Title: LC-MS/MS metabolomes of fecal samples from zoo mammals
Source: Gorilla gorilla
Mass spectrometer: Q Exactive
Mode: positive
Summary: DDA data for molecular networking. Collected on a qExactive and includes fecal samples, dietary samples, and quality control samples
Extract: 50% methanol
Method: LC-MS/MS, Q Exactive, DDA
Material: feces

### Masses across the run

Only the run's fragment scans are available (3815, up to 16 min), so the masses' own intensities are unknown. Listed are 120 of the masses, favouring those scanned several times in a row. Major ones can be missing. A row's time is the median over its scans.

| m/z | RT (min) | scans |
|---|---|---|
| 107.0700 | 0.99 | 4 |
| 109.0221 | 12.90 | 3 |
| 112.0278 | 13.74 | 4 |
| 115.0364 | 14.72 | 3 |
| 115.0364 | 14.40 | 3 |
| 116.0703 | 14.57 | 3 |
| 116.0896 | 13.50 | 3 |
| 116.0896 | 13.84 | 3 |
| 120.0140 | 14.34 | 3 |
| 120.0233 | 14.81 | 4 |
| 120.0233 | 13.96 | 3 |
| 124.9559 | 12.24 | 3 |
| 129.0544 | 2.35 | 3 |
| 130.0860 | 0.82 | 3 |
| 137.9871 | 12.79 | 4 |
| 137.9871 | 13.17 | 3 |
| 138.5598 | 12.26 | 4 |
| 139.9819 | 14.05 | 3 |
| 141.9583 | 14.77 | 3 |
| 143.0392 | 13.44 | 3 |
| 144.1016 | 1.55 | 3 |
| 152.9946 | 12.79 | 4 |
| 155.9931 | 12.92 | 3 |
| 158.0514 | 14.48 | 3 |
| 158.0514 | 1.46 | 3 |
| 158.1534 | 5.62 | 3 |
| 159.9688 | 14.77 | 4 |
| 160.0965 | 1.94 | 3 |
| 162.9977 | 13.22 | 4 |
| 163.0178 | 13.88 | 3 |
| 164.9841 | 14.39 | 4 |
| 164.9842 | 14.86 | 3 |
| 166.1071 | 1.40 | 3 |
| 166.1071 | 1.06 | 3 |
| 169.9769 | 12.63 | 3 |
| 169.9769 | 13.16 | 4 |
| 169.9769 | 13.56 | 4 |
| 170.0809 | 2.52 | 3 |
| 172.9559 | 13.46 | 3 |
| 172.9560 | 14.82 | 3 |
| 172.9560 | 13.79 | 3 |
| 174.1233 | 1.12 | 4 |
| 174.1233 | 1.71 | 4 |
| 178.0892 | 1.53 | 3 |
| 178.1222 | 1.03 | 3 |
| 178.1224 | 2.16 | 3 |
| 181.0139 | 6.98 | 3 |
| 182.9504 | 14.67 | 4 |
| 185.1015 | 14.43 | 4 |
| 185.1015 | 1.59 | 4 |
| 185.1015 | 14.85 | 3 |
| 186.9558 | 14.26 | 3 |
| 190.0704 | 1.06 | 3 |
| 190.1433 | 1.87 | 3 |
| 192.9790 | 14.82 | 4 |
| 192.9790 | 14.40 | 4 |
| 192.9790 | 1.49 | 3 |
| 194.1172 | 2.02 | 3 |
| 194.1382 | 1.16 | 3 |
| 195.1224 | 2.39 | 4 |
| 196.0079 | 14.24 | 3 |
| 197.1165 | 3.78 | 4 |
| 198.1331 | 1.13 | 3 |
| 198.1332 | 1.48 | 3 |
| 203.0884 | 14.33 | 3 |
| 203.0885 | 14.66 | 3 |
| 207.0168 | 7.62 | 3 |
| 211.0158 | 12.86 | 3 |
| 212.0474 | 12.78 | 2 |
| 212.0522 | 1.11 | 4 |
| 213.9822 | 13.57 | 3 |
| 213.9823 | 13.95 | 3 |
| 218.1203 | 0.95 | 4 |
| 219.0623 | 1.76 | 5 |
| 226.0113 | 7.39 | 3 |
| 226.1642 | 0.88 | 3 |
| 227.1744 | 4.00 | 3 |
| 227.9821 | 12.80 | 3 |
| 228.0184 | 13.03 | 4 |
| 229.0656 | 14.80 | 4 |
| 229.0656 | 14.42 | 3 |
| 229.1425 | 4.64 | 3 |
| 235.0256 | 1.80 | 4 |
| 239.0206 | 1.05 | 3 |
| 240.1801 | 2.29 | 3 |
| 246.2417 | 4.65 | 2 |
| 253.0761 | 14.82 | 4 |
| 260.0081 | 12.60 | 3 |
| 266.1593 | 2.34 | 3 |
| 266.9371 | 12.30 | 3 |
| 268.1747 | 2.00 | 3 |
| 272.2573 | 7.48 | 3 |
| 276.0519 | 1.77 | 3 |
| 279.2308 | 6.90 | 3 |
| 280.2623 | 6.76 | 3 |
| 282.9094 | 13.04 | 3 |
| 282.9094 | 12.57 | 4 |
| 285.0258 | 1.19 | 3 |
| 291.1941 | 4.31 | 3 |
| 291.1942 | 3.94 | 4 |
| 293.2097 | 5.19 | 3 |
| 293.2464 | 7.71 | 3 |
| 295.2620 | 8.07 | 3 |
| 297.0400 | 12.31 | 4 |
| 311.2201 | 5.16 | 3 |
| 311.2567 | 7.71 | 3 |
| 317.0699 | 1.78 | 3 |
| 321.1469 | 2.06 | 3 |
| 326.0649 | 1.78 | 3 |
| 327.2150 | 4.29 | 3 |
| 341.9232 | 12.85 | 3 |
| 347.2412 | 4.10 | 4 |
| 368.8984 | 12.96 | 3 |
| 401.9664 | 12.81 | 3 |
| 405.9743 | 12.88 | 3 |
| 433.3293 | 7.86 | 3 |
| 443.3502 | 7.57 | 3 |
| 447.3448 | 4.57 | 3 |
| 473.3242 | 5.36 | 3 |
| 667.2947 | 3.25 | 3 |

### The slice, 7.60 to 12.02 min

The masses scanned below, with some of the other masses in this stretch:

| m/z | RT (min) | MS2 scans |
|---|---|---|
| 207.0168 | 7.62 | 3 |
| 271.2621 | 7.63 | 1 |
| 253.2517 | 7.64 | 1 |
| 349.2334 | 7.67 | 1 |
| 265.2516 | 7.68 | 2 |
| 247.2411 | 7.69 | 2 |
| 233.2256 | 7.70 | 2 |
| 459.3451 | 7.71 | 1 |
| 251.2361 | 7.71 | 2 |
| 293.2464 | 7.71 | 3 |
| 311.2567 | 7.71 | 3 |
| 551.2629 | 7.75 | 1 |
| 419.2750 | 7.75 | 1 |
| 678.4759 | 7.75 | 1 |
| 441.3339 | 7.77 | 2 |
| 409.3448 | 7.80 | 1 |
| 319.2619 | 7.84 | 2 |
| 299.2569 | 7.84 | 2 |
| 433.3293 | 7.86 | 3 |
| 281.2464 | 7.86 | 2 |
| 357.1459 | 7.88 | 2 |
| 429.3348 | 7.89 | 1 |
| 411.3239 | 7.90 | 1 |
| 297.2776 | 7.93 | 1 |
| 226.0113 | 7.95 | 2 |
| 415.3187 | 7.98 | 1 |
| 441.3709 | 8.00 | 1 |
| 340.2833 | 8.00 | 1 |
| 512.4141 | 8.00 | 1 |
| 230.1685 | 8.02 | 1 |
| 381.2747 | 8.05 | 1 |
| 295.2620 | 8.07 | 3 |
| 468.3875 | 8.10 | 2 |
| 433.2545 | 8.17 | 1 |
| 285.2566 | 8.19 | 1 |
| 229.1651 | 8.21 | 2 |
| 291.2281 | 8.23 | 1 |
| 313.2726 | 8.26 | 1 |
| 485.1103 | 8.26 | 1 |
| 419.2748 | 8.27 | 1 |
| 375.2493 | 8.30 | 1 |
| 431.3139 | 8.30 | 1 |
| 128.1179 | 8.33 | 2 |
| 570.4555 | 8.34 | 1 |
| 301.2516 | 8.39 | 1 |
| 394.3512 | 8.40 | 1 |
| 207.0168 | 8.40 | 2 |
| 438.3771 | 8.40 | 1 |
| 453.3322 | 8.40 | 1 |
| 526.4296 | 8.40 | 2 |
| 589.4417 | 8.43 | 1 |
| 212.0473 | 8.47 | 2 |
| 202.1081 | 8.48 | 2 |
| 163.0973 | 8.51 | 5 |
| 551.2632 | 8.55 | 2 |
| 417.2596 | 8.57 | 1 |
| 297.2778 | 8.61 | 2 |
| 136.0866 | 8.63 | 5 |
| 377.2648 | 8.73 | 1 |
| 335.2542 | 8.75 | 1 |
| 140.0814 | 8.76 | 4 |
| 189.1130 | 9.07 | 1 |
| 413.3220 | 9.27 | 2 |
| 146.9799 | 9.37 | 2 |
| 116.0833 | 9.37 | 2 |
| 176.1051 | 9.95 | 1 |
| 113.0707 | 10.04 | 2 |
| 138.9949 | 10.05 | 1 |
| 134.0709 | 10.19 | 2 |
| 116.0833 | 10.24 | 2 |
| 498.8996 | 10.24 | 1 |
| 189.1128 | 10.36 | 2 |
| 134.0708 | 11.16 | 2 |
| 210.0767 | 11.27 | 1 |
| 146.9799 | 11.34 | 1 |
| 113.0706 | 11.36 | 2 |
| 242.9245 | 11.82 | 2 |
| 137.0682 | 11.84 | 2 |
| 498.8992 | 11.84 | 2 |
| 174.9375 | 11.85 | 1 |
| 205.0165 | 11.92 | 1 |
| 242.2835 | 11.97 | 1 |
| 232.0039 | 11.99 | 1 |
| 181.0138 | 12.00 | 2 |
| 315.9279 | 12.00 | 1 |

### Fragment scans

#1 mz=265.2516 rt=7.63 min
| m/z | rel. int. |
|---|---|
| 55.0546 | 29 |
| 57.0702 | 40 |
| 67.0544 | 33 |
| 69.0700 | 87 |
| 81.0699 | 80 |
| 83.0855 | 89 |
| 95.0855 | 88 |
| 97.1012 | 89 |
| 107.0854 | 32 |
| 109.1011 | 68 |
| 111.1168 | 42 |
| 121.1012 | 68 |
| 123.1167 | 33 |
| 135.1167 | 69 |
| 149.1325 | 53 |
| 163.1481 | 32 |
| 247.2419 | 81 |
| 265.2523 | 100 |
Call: Lipid FA 18:1 (C18H34O2, [M+H-H2O]+), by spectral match. Compound class: fatty acid.
Peaks: 55.0546 C4H7+; 57.0702 C4H9+; 67.0544 C5H7+; 69.0700 C5H9+; 81.0699 C6H9+; 83.0855 C6H11+; 95.0855 C7H11+; 97.1012 C7H13+; 107.0854 C8H11+; 109.1011 C8H13+; 111.1168 C8H15+; 121.1012 C9H13+; 123.1167 C9H15+; 135.1167 C10H15+; 149.1325 C11H17+; 163.1481 C12H19+; 247.2419 C18H31+ loss of H2O; 265.2523 C18H33O+ precursor

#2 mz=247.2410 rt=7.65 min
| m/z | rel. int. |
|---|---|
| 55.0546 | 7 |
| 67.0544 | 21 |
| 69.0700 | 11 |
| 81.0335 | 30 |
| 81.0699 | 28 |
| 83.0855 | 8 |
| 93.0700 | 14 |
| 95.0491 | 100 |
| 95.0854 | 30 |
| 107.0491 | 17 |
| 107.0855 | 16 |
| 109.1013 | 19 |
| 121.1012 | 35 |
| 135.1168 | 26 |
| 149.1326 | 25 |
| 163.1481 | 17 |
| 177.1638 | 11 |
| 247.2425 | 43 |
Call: Elutes with scan 1, and the two masses fit one molecule, C18H34O2, as [M+H-H2O]+ there and [M+H-2H2O]+ here. So this ion is probably C18H31+.
Peaks: 55.0546 C4H7+; 67.0544 C5H7+; 69.0700 C5H9+; 81.0699 C6H9+; 83.0855 C6H11+; 93.0700 C7H9+; 95.0854 C7H11+; 107.0855 C8H11+; 109.1013 C8H13+; 121.1012 C9H13+; 135.1168 C10H15+; 149.1326 C11H17+ loss of C7H14; 163.1481 C12H19+ loss of C6H12; 177.1638 C13H21+ loss of C5H10; 247.2425 C18H31+ precursor
Possible structures (probability): octadeca-7,9,12-trien-6-ol, CCCCCC=CCC=CC=CC(O)CCCCC as [M+H-H2O]+ (36%); octadeca-3,6,9,12-tetraene, CCC=CCC=CCC=CCC=CCCCCC as [M+H]+ (24%); not listed (40%)

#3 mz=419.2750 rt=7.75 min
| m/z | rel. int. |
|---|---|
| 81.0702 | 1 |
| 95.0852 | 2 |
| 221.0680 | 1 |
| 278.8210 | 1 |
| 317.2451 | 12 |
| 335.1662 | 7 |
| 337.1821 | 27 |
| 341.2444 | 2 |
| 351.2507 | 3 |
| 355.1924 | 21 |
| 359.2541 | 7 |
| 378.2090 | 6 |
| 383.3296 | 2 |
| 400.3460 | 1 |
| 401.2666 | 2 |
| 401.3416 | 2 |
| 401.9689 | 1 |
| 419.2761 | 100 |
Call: Best ion formula, uncertain: C23H40NaO5+. This ion alone may not settle the call.

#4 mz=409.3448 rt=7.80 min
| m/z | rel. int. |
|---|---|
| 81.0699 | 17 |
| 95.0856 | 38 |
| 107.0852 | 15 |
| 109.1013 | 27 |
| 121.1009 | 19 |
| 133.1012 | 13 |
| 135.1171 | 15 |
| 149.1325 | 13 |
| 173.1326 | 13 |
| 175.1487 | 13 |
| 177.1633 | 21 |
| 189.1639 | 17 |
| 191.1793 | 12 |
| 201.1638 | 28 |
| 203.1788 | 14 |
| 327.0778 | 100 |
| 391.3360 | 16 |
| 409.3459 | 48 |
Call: Ion formula C29H45O+; adduct and structure open. (p = 1.00).
Peaks: 81.0699 C6H9+; 95.0856 C7H11+; 107.0852 C8H11+; 109.1013 C8H13+; 121.1009 C9H13+; 133.1012 C10H13+; 135.1171 C10H15+; 149.1325 C11H17+; 173.1326 C13H17+; 175.1487 C13H19+; 177.1633 C13H21+; 189.1639 C14H21+; 191.1793 C14H23+; 201.1638 C15H21+; 203.1788 C15H23+; 391.3360 C29H43+ loss of H2O; 409.3459 C29H45O+ precursor

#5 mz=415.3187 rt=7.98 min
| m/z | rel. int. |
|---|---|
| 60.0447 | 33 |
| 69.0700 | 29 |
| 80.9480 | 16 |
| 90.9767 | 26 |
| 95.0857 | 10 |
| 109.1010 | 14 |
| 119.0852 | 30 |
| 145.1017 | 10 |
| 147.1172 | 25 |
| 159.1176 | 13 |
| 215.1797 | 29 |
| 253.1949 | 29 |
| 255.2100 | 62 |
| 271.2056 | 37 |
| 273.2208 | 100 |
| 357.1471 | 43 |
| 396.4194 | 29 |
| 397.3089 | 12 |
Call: Ion formula C27H43O3+; adduct and structure open. A better scan would help confirm this. (p = 0.98).
Peaks: 69.0700 C5H9+; 95.0857 C7H11+; 109.1010 C8H13+; 119.0852 C9H11+; 145.1017 C11H13+; 147.1172 C11H15+; 159.1176 C12H15+; 215.1797 C16H23+; 253.1949 C19H25+; 255.2100 C19H27+; 271.2056 C19H27O+; 273.2208 C19H29O+; 397.3089 C27H41O2+ loss of H2O
Possible structures for C27H42O3 [M+H]+ (probability): Smilagenone, CC1CCC2(OC1)OC1CC3C4CCC5CC(=O)CCC5(C)C4CCC3(C)C1C2C (20%); CC1CCC2(OC1)OC1C(=O)C3C4CCC5CCCCC5(C)C4CCC3(C)C1C2C (4%); not listed (76%)

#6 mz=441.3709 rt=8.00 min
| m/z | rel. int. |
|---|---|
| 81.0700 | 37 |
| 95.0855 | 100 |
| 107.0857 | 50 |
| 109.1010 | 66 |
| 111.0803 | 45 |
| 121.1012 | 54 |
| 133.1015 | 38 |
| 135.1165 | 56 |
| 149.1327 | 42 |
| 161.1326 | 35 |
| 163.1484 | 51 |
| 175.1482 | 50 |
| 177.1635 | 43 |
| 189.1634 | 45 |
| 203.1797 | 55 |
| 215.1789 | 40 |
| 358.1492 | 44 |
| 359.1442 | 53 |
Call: Ion formula C30H49O2+; adduct and structure open. (p = 1.00). Likely class: Prenol lipids.
Peaks: 81.0700 C6H9+; 95.0855 C7H11+; 107.0857 C8H11+; 109.1010 C8H13+; 111.0803 C7H11O+; 121.1012 C9H13+; 133.1015 C10H13+; 135.1165 C10H15+; 149.1327 C11H17+; 161.1326 C12H17+; 163.1484 C12H19+; 175.1482 C13H19+; 177.1635 C13H21+; 189.1634 C14H21+; 203.1797 C15H23+; 215.1789 C16H23+

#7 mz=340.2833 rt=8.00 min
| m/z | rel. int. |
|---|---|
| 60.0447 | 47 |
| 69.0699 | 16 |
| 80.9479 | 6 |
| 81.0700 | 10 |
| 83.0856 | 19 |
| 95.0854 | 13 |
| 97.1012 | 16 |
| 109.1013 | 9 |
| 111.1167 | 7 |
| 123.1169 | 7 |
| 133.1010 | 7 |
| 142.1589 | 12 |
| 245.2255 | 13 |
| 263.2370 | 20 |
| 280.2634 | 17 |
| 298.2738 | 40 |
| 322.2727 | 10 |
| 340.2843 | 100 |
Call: Likely formula C20H37NO3 ([M+H]+, ion C20H38NO3+). (p = 0.79). Likely class: Fatty Acyls.
Peaks: 60.0447 C2H6NO+; 69.0699 C5H9+; 81.0700 C6H9+; 83.0856 C6H11+; 95.0854 C7H11+; 97.1012 C7H13+; 109.1013 C8H13+; 111.1167 C8H15+; 123.1169 C9H15+; 133.1010 C10H13+; 142.1589 C9H20N+; 245.2255 C18H29+; 263.2370 C18H31O+ loss of C2H7NO2; 280.2634 C18H34NO+ loss of C2H4O2; 298.2738 C18H36NO2+ loss of C2H2O; 322.2727 C20H36NO2+ loss of H2O; 340.2843 C20H38NO3+ precursor

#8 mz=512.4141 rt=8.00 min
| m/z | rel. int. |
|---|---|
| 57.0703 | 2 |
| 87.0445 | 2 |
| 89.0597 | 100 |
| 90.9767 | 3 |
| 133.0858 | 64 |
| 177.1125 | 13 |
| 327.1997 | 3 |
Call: Likely formula C26H54O8 ([M+NH4]+, ion C26H58NO8+). (p = 0.96). Likely class: Organooxygen compounds.
Peaks: 89.0597 C4H9O2+; 133.0858 C6H13O3+; 177.1125 C8H17O4+

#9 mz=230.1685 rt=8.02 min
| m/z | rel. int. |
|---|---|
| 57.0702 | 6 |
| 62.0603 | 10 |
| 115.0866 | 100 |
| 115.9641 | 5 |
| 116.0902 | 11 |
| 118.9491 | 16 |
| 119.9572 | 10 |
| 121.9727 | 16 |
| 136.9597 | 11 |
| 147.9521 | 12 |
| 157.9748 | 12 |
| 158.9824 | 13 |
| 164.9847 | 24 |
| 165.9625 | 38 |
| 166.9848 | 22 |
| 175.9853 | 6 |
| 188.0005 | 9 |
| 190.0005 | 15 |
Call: Ion formula C10H21N4O2+; adduct and structure open. The selected precursor is its M+1 isotope peak.

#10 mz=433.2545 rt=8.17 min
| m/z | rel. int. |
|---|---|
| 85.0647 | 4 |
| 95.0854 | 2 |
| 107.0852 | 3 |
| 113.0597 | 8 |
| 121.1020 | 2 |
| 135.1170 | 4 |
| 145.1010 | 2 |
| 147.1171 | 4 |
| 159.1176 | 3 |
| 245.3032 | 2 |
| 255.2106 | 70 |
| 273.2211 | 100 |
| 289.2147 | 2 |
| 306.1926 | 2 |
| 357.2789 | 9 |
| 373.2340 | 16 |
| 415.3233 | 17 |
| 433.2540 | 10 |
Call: Ranked ion formulas (unconfirmed): C23H38NaO6+ 0.13. Neutral losses: C2H4O2 to 373.2340. Fragments with one fitting formula: 113.0597 C6H9O2+.

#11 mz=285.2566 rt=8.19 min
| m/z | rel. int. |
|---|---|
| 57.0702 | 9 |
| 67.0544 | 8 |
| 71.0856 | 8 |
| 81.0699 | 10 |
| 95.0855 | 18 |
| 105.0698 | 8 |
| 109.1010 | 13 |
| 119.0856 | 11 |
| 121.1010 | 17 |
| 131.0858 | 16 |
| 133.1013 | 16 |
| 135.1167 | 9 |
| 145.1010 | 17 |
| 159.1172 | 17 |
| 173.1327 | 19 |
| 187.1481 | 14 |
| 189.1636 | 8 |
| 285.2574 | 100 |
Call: Ion formula C21H33+; adduct and structure open. (p = 1.00).
Peaks: 57.0702 C4H9+; 67.0544 C5H7+; 71.0856 C5H11+; 81.0699 C6H9+; 95.0855 C7H11+; 105.0698 C8H9+; 109.1010 C8H13+; 119.0856 C9H11+; 121.1010 C9H13+; 131.0858 C10H11+; 133.1013 C10H13+; 135.1167 C10H15+; 145.1010 C11H13+; 159.1172 C12H15+; 173.1327 C13H17+; 187.1481 C14H19+ loss of C7H14; 189.1636 C14H21+ loss of C7H12; 285.2574 C21H33+ precursor

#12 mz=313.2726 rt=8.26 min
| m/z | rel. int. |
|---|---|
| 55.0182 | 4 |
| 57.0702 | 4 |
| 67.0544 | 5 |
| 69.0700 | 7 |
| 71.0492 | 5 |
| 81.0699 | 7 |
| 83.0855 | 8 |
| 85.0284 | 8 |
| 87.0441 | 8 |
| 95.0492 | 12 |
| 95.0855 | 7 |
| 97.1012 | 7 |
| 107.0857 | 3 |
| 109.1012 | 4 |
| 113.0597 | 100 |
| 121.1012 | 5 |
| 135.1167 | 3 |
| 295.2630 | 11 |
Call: Ion formula C19H37O3+; adduct and structure open. (p = 0.99).
Peaks: 57.0702 C4H9+; 67.0544 C5H7+; 69.0700 C5H9+; 71.0492 C4H7O+; 81.0699 C6H9+; 83.0855 C6H11+; 85.0284 C4H5O2+; 87.0441 C4H7O2+; 95.0492 C6H7O+; 95.0855 C7H11+; 97.1012 C7H13+; 113.0597 C6H9O2+; 121.1012 C9H13+; 295.2630 C19H35O2+ loss of H2O

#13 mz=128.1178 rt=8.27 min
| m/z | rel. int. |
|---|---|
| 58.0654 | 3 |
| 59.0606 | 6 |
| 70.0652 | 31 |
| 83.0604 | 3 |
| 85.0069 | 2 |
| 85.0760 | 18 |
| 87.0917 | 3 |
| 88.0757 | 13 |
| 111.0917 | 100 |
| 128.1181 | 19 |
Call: Ion formula C6H14N3+; adduct and structure open. (p = 1.00).
Peaks: 59.0606 C2H7N2+ loss of C4H7N; 70.0652 C4H8N+ loss of C2H6N2; 85.0760 C4H9N2+ loss of C2H5N; 111.0917 C6H11N2+ loss of NH3; 128.1181 C6H14N3+ precursor
Possible structures for C6H13N3 [M+H]+ (probability): 2-(2-methyl-4,5-dihydroimidazol-1-yl)ethanamine, CC1=NCCN1CCN (10%); not listed (90%)

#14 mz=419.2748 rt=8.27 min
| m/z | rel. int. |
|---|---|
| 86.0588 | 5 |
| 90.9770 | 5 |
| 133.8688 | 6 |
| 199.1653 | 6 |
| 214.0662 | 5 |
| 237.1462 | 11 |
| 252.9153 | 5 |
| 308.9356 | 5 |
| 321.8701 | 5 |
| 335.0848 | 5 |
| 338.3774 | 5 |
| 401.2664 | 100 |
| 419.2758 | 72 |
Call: Likely formula C21H34N6O3 ([M+H]+, ion C21H35N6O3+). (p = 0.71).
Peaks: 237.1462 C10H17N6O+; 401.2664 C21H33N6O2+ loss of H2O; 419.2758 C21H35N6O3+ precursor
Possible structures for C21H34N6O3 [M+H]+ (probability): CC(=O)NCCNC(=O)C1CN2CCC1CC2Cn1cc(C2(O)CCCCC2)nn1 (39%); not listed (61%)

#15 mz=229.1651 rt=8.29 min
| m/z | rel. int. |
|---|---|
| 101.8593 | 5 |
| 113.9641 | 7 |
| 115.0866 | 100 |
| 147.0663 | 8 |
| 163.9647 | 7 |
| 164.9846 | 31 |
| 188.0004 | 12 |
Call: Ion formula C10H21N4O2+; adduct and structure open. (p = 0.99).
Peaks: 115.0866 C5H11N2O+

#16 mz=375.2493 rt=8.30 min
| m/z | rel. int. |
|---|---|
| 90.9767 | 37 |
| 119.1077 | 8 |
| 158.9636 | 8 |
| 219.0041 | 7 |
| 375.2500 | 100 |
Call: Best ion formula, uncertain: C21H36NaO4+.

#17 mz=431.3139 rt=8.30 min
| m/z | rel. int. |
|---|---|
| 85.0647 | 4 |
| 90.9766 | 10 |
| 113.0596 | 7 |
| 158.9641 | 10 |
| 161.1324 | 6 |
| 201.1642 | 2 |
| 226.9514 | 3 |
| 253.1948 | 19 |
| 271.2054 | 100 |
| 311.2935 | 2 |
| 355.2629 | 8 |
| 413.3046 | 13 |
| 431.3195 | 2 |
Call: Ion formula C27H43O4+; adduct and structure open. (p = 1.00). Likely class: Steroids and steroid derivatives.
Peaks: 113.0596 C6H9O2+; 161.1324 C12H17+; 253.1948 C19H25+; 271.2054 C19H27O+; 355.2629 C24H35O2+ loss of C3H8O2; 413.3046 C27H41O3+ loss of H2O; 431.3195 C27H43O4+ precursor

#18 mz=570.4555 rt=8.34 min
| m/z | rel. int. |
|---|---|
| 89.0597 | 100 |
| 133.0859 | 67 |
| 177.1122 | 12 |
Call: Likely formula C29H60O9 ([M+NH4]+, ion C29H64NO9+). (p = 0.95). Likely class: Organooxygen compounds.
Peaks: 89.0597 C4H9O2+; 133.0859 C6H13O3+; 177.1122 C8H17O4+
Possible structures for C29H60O9 [M+NH4]+ (probability): CCCCCCCCCCCC(C)OCCOCCOCCOCCOCCOCCOCCOCCO (26%); CCCCCCCCCCCCCOCCOCCOCCOCCOCCOCCOCCOCCO (14%); CCCCCCCCCCC(CC)OCCOCCOCCOCCOCCOCCOCCOCCO (in silico) (4%); CCCCCCC(CCCCCC)OCCOCCOCCOCCOCCOCCOCCOCCO (in silico) (3%); not listed (53%)

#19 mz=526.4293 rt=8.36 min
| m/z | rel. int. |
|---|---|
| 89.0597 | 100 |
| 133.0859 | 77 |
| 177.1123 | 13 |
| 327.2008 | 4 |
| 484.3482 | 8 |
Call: Likely formula C27H56O8 ([M+NH4]+, ion C27H60NO8+). (p = 0.97). Likely class: Organooxygen compounds.
Peaks: 327.2008 C14H31O8+
Possible structures for C27H56O8 [M+NH4]+ (probability): CCCCCCCCCCCCCOCCOCCOCCOCCOCCOCCOCCO (19%); CCCCCCCCCCCC(C)OCCOCCOCCOCCOCCOCCOCCO (in silico) (10%); not listed (71%)

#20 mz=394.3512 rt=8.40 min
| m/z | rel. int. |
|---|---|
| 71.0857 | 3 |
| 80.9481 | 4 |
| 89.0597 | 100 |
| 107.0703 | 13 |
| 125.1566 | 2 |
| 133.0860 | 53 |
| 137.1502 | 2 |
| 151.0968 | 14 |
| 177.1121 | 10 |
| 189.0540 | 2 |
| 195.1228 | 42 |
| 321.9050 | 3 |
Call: Likely formula C21H44O5 ([M+NH4]+, ion C21H48NO5+). (p = 0.97). Likely class: Organooxygen compounds.
Peaks: 107.0703 C4H11O3+; 151.0968 C6H15O4+; 195.1228 C8H19O5+
Possible structures for C21H44O5 [M+NH4]+ (probability): 2-[2-[2-(2-tridecoxyethoxy)ethoxy]ethoxy]ethanol, CCCCCCCCCCCCCOCCOCCOCCOCCO (13%); 2-[2-[2-(2-tridecan-7-yloxyethoxy)ethoxy]ethoxy]ethanol, CCCCCCC(CCCCCC)OCCOCCOCCOCCO (6%); CCCCCCCCCCCC(C)OCCOCCOCCOCCO (in silico) (4%); not listed (77%)

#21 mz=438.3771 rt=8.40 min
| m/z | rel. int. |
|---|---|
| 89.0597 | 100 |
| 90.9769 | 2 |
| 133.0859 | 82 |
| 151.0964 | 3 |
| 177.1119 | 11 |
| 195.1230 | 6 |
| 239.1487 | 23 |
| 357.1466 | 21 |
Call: Likely formula C23H48O6 ([M+NH4]+, ion C23H52NO6+). (p = 0.94). Likely class: Organooxygen compounds.
Peaks: 195.1230 C8H19O5+; 239.1487 C10H23O6+

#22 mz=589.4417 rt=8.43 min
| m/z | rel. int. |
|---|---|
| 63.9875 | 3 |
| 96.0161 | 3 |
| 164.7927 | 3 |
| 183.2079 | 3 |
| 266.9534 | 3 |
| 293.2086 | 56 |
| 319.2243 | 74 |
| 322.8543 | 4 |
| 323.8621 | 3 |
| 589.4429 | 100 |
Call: Best ion formula, uncertain: C34H62NaO6+.
Peaks: 293.2086 C16H30NaO3+; 319.2243 C18H32NaO3+; 589.4429 C34H62NaO6+ precursor

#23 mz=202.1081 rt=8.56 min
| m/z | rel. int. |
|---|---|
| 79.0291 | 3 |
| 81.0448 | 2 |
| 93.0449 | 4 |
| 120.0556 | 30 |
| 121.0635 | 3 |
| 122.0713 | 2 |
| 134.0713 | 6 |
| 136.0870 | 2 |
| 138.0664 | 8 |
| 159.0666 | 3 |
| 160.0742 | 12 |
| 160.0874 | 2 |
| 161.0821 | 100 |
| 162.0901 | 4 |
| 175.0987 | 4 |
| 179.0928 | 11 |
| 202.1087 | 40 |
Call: Ion formula C10H12N5+; adduct and structure open. (p = 0.99).
Peaks: 120.0556 C6H6N3+ loss of C4H6N2; 134.0713 C7H8N3+ loss of C3H4N2; 160.0742 C8H8N4+•; 161.0821 C8H9N4+ loss of C2H3N; 175.0987 C9H11N4+ loss of HCN; 202.1087 C10H12N5+ precursor

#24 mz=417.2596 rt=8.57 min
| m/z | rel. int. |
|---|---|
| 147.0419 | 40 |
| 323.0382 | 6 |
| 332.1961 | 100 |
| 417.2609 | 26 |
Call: Best ion formula, uncertain: C23H38NaO5+. (p = 0.51).
Peaks: 147.0419 C7H8NaO2+; 332.1961 C18H29NaO4+•; 417.2609 C23H38NaO5+ precursor

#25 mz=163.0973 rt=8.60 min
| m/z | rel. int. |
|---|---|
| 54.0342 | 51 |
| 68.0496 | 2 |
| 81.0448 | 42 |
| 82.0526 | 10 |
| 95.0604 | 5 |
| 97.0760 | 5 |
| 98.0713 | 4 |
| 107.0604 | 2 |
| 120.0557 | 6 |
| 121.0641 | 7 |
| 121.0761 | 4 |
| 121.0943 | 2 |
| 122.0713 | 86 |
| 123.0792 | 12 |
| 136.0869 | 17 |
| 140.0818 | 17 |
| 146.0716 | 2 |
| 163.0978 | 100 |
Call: Ion formula C8H11N4+; adduct and structure open. (p = 1.00).
Peaks: 54.0342 C3H4N+; 81.0448 C4H5N2+ loss of C4H6N2; 95.0604 C5H7N2+ loss of C3H4N2; 97.0760 C5H9N2+ loss of C3H2N2; 98.0713 C4H8N3+ loss of C4H3N; 120.0557 C6H6N3+ loss of C2H5N; 121.0761 C7H9N2+ loss of CH2N2; 122.0713 C6H8N3+ loss of C2H3N; 123.0792 C6H9N3+•; 136.0869 C7H10N3+ loss of HCN; 163.0978 C8H11N4+ precursor

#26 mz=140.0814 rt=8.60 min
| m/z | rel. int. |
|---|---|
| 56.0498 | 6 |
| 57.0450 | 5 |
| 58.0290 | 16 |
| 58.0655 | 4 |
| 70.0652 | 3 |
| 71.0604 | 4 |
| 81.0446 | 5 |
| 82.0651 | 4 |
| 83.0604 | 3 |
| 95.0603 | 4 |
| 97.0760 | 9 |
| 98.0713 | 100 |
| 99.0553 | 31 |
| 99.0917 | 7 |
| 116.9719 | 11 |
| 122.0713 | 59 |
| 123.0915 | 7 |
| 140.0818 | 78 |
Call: Ion formula C6H10N3O+; adduct and structure open. (p = 0.99).
Peaks: 56.0498 C3H6N+ loss of C3H4N2O; 57.0450 C2H5N2+ loss of C4H5NO; 58.0290 C2H4NO+ loss of C4H6N2; 58.0655 C3H8N+ loss of C3H2N2O; 71.0604 C3H7N2+ loss of C3H3NO; 81.0446 C4H5N2+ loss of C2H5NO; 82.0651 C5H8N+ loss of CH2N2O; 95.0603 C5H7N2+ loss of CH3NO; 97.0760 C5H9N2+ loss of HNCO; 98.0713 C4H8N3+ loss of C2H2O; 99.0553 C4H7N2O+ loss of C2H3N; 122.0713 C6H8N3+ loss of H2O; 140.0818 C6H10N3O+ precursor

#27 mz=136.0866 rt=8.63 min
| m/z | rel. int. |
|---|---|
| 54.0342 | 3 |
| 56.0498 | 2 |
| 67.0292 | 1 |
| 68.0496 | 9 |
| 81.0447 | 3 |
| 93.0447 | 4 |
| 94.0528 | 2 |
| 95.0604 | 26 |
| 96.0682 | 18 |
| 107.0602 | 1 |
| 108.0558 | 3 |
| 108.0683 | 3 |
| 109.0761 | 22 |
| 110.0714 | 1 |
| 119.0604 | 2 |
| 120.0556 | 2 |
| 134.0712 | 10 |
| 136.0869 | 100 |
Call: Ion formula C7H10N3+; adduct and structure open. (p = 1.00).
Peaks: 54.0342 C3H4N+ loss of C4H6N2; 56.0498 C3H6N+ loss of C4H4N2; 67.0292 C3H3N2+ loss of C4H7N; 68.0496 C4H6N+ loss of C3H4N2; 81.0447 C4H5N2+ loss of C3H5N; 93.0447 C5H5N2+ loss of C2H5N; 95.0604 C5H7N2+ loss of C2H3N; 107.0602 C6H7N2+ loss of CH3N; 108.0558 C5H6N3+ loss of C2H4; 108.0683 C6H8N2+•; 109.0761 C6H9N2+ loss of HCN; 119.0604 C7H7N2+ loss of NH3; 120.0556 C6H6N3+ loss of CH4; 136.0869 C7H10N3+ precursor

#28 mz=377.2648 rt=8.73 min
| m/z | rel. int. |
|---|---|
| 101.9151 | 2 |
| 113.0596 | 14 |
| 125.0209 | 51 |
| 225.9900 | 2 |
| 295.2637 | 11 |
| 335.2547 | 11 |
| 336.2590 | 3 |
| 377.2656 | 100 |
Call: Ranked ion formulas (unconfirmed): C21H38NaO4+ 0.15. Neutral losses: C2H2O to 335.2547. Fragments with one fitting formula: 113.0596 C6H9O2+.

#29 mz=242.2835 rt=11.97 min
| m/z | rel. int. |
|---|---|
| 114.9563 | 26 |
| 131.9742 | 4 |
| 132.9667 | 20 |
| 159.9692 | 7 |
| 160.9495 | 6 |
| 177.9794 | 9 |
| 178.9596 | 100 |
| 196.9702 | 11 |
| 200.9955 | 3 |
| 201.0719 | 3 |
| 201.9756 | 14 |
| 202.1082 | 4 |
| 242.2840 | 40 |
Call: Best ion formula, uncertain: C16H36N+. The call may need more than this one scan. Much of the strong signal is not assigned to this ion.

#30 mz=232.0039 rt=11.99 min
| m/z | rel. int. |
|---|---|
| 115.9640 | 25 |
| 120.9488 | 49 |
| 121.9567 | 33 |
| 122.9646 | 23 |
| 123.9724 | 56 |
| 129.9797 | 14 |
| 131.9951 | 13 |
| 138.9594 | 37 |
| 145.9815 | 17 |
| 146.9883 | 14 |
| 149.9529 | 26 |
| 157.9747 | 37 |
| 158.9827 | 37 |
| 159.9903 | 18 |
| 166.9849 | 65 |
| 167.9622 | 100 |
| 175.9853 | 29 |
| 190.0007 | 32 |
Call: Likely inorganic or metal-containing ion. (p = 0.65)

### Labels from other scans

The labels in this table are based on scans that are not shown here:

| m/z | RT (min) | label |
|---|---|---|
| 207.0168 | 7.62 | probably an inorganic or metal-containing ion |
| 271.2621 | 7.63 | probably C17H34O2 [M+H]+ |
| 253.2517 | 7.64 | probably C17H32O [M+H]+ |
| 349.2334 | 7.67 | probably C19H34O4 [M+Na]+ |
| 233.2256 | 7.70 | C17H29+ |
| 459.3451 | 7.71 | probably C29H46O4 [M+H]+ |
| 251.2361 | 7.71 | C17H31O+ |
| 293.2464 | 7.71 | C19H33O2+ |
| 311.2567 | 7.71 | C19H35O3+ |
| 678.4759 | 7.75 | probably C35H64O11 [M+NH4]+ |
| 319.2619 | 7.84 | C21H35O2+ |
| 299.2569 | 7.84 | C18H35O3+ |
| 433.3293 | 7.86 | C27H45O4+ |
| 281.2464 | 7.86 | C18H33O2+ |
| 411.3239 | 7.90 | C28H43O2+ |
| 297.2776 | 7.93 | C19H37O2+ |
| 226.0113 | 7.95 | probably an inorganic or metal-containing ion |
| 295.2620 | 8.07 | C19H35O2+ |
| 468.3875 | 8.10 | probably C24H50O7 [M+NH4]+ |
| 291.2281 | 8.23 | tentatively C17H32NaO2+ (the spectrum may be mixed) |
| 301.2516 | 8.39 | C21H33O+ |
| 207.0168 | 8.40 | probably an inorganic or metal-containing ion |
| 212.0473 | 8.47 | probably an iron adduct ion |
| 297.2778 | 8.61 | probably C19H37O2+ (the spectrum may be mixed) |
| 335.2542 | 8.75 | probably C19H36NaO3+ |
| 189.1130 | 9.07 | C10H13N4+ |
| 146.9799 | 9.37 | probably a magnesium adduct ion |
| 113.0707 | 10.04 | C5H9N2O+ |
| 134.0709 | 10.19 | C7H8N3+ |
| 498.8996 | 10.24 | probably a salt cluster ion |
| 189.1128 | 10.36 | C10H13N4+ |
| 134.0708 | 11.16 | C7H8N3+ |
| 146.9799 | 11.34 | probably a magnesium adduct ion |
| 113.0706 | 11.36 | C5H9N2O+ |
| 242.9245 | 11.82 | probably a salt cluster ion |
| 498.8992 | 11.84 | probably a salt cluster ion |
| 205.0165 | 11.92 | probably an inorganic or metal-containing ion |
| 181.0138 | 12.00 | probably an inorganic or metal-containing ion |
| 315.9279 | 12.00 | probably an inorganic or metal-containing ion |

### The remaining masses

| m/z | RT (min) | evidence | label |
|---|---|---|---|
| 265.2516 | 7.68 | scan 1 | putatively FA 18:1, C18H34O2 [M+H-H2O]+ |
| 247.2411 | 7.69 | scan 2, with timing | probably [M+H-2H2O]+ of the molecule that gives 265.2516 (putatively FA 18:1) |
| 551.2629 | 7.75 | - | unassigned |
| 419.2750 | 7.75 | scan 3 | tentatively C23H40NaO5+ |
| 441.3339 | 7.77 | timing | probably [M+H-H2O]+ of the molecule that gives 459.3451 (C29H46O4) |
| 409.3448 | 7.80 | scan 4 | C29H45O+ |
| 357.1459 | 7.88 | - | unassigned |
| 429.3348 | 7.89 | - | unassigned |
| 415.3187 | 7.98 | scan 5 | probably C27H43O3+ |
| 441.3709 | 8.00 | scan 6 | C30H49O2+ |
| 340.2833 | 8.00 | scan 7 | probably C20H37NO3 [M+H]+ |
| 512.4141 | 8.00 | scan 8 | probably C26H54O8 [M+NH4]+ |
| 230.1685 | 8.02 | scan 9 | perhaps an isotope peak of C10H21N4O2+ |
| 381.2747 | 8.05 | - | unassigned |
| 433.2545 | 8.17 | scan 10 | unassigned |
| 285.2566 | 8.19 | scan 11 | C21H33+ |
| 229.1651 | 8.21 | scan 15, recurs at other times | C10H21N4O2+ (perhaps background, or a peak's tail) |
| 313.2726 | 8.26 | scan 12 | C19H37O3+ |
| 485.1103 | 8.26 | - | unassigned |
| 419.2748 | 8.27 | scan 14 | probably C21H34N6O3 [M+H]+ |
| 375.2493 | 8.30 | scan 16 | tentatively C21H36NaO4+ |
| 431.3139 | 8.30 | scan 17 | C27H43O4+ |
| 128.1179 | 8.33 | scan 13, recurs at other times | C6H14N3+ (perhaps background, or a peak's tail) |
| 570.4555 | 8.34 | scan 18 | probably C29H60O9 [M+NH4]+, in a PEG-type series, so probably a contaminant |
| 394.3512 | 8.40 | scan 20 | probably C21H44O5 [M+NH4]+, in a PEG-type series, so probably a contaminant |
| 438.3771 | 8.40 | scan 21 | probably C23H48O6 [M+NH4]+, in a PEG-type series, so probably a contaminant |
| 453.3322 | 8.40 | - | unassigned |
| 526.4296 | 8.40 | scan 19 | probably C27H56O8 [M+NH4]+, in a PEG-type series, so probably a contaminant |
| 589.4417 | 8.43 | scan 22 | tentatively C34H62NaO6+ |
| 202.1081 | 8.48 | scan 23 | C10H12N5+ |
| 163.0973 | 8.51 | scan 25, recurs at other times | C8H11N4+ (perhaps background, or a peak's tail) |
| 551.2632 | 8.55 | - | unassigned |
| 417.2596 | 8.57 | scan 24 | tentatively C23H38NaO5+ |
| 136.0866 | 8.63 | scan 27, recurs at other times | C7H10N3+ (perhaps background, or a peak's tail) |
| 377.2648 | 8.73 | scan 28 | unassigned |
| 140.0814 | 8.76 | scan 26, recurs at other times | C6H10N3O+ (perhaps background, or a peak's tail) |
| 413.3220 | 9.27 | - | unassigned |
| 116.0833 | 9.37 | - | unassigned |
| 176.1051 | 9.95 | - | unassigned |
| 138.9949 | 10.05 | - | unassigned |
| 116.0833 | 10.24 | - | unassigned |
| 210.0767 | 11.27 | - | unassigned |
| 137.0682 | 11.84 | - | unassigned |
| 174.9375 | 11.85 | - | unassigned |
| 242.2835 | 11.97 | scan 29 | tentatively C16H36N+ (the spectrum may be mixed) |
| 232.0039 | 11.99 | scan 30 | probably an inorganic or metal-containing ion |

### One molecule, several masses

- At 7.68 min, 2 masses probably come from one molecule, putatively FA 18:1 (C18H34O2): 265.2516 [M+H-H2O]+ and 247.2411 [M+H-2H2O]+.
- At 7.71 min, 2 masses probably come from one molecule, C29H46O4: 459.3451 [M+H]+ and 441.3339 [M+H-H2O]+.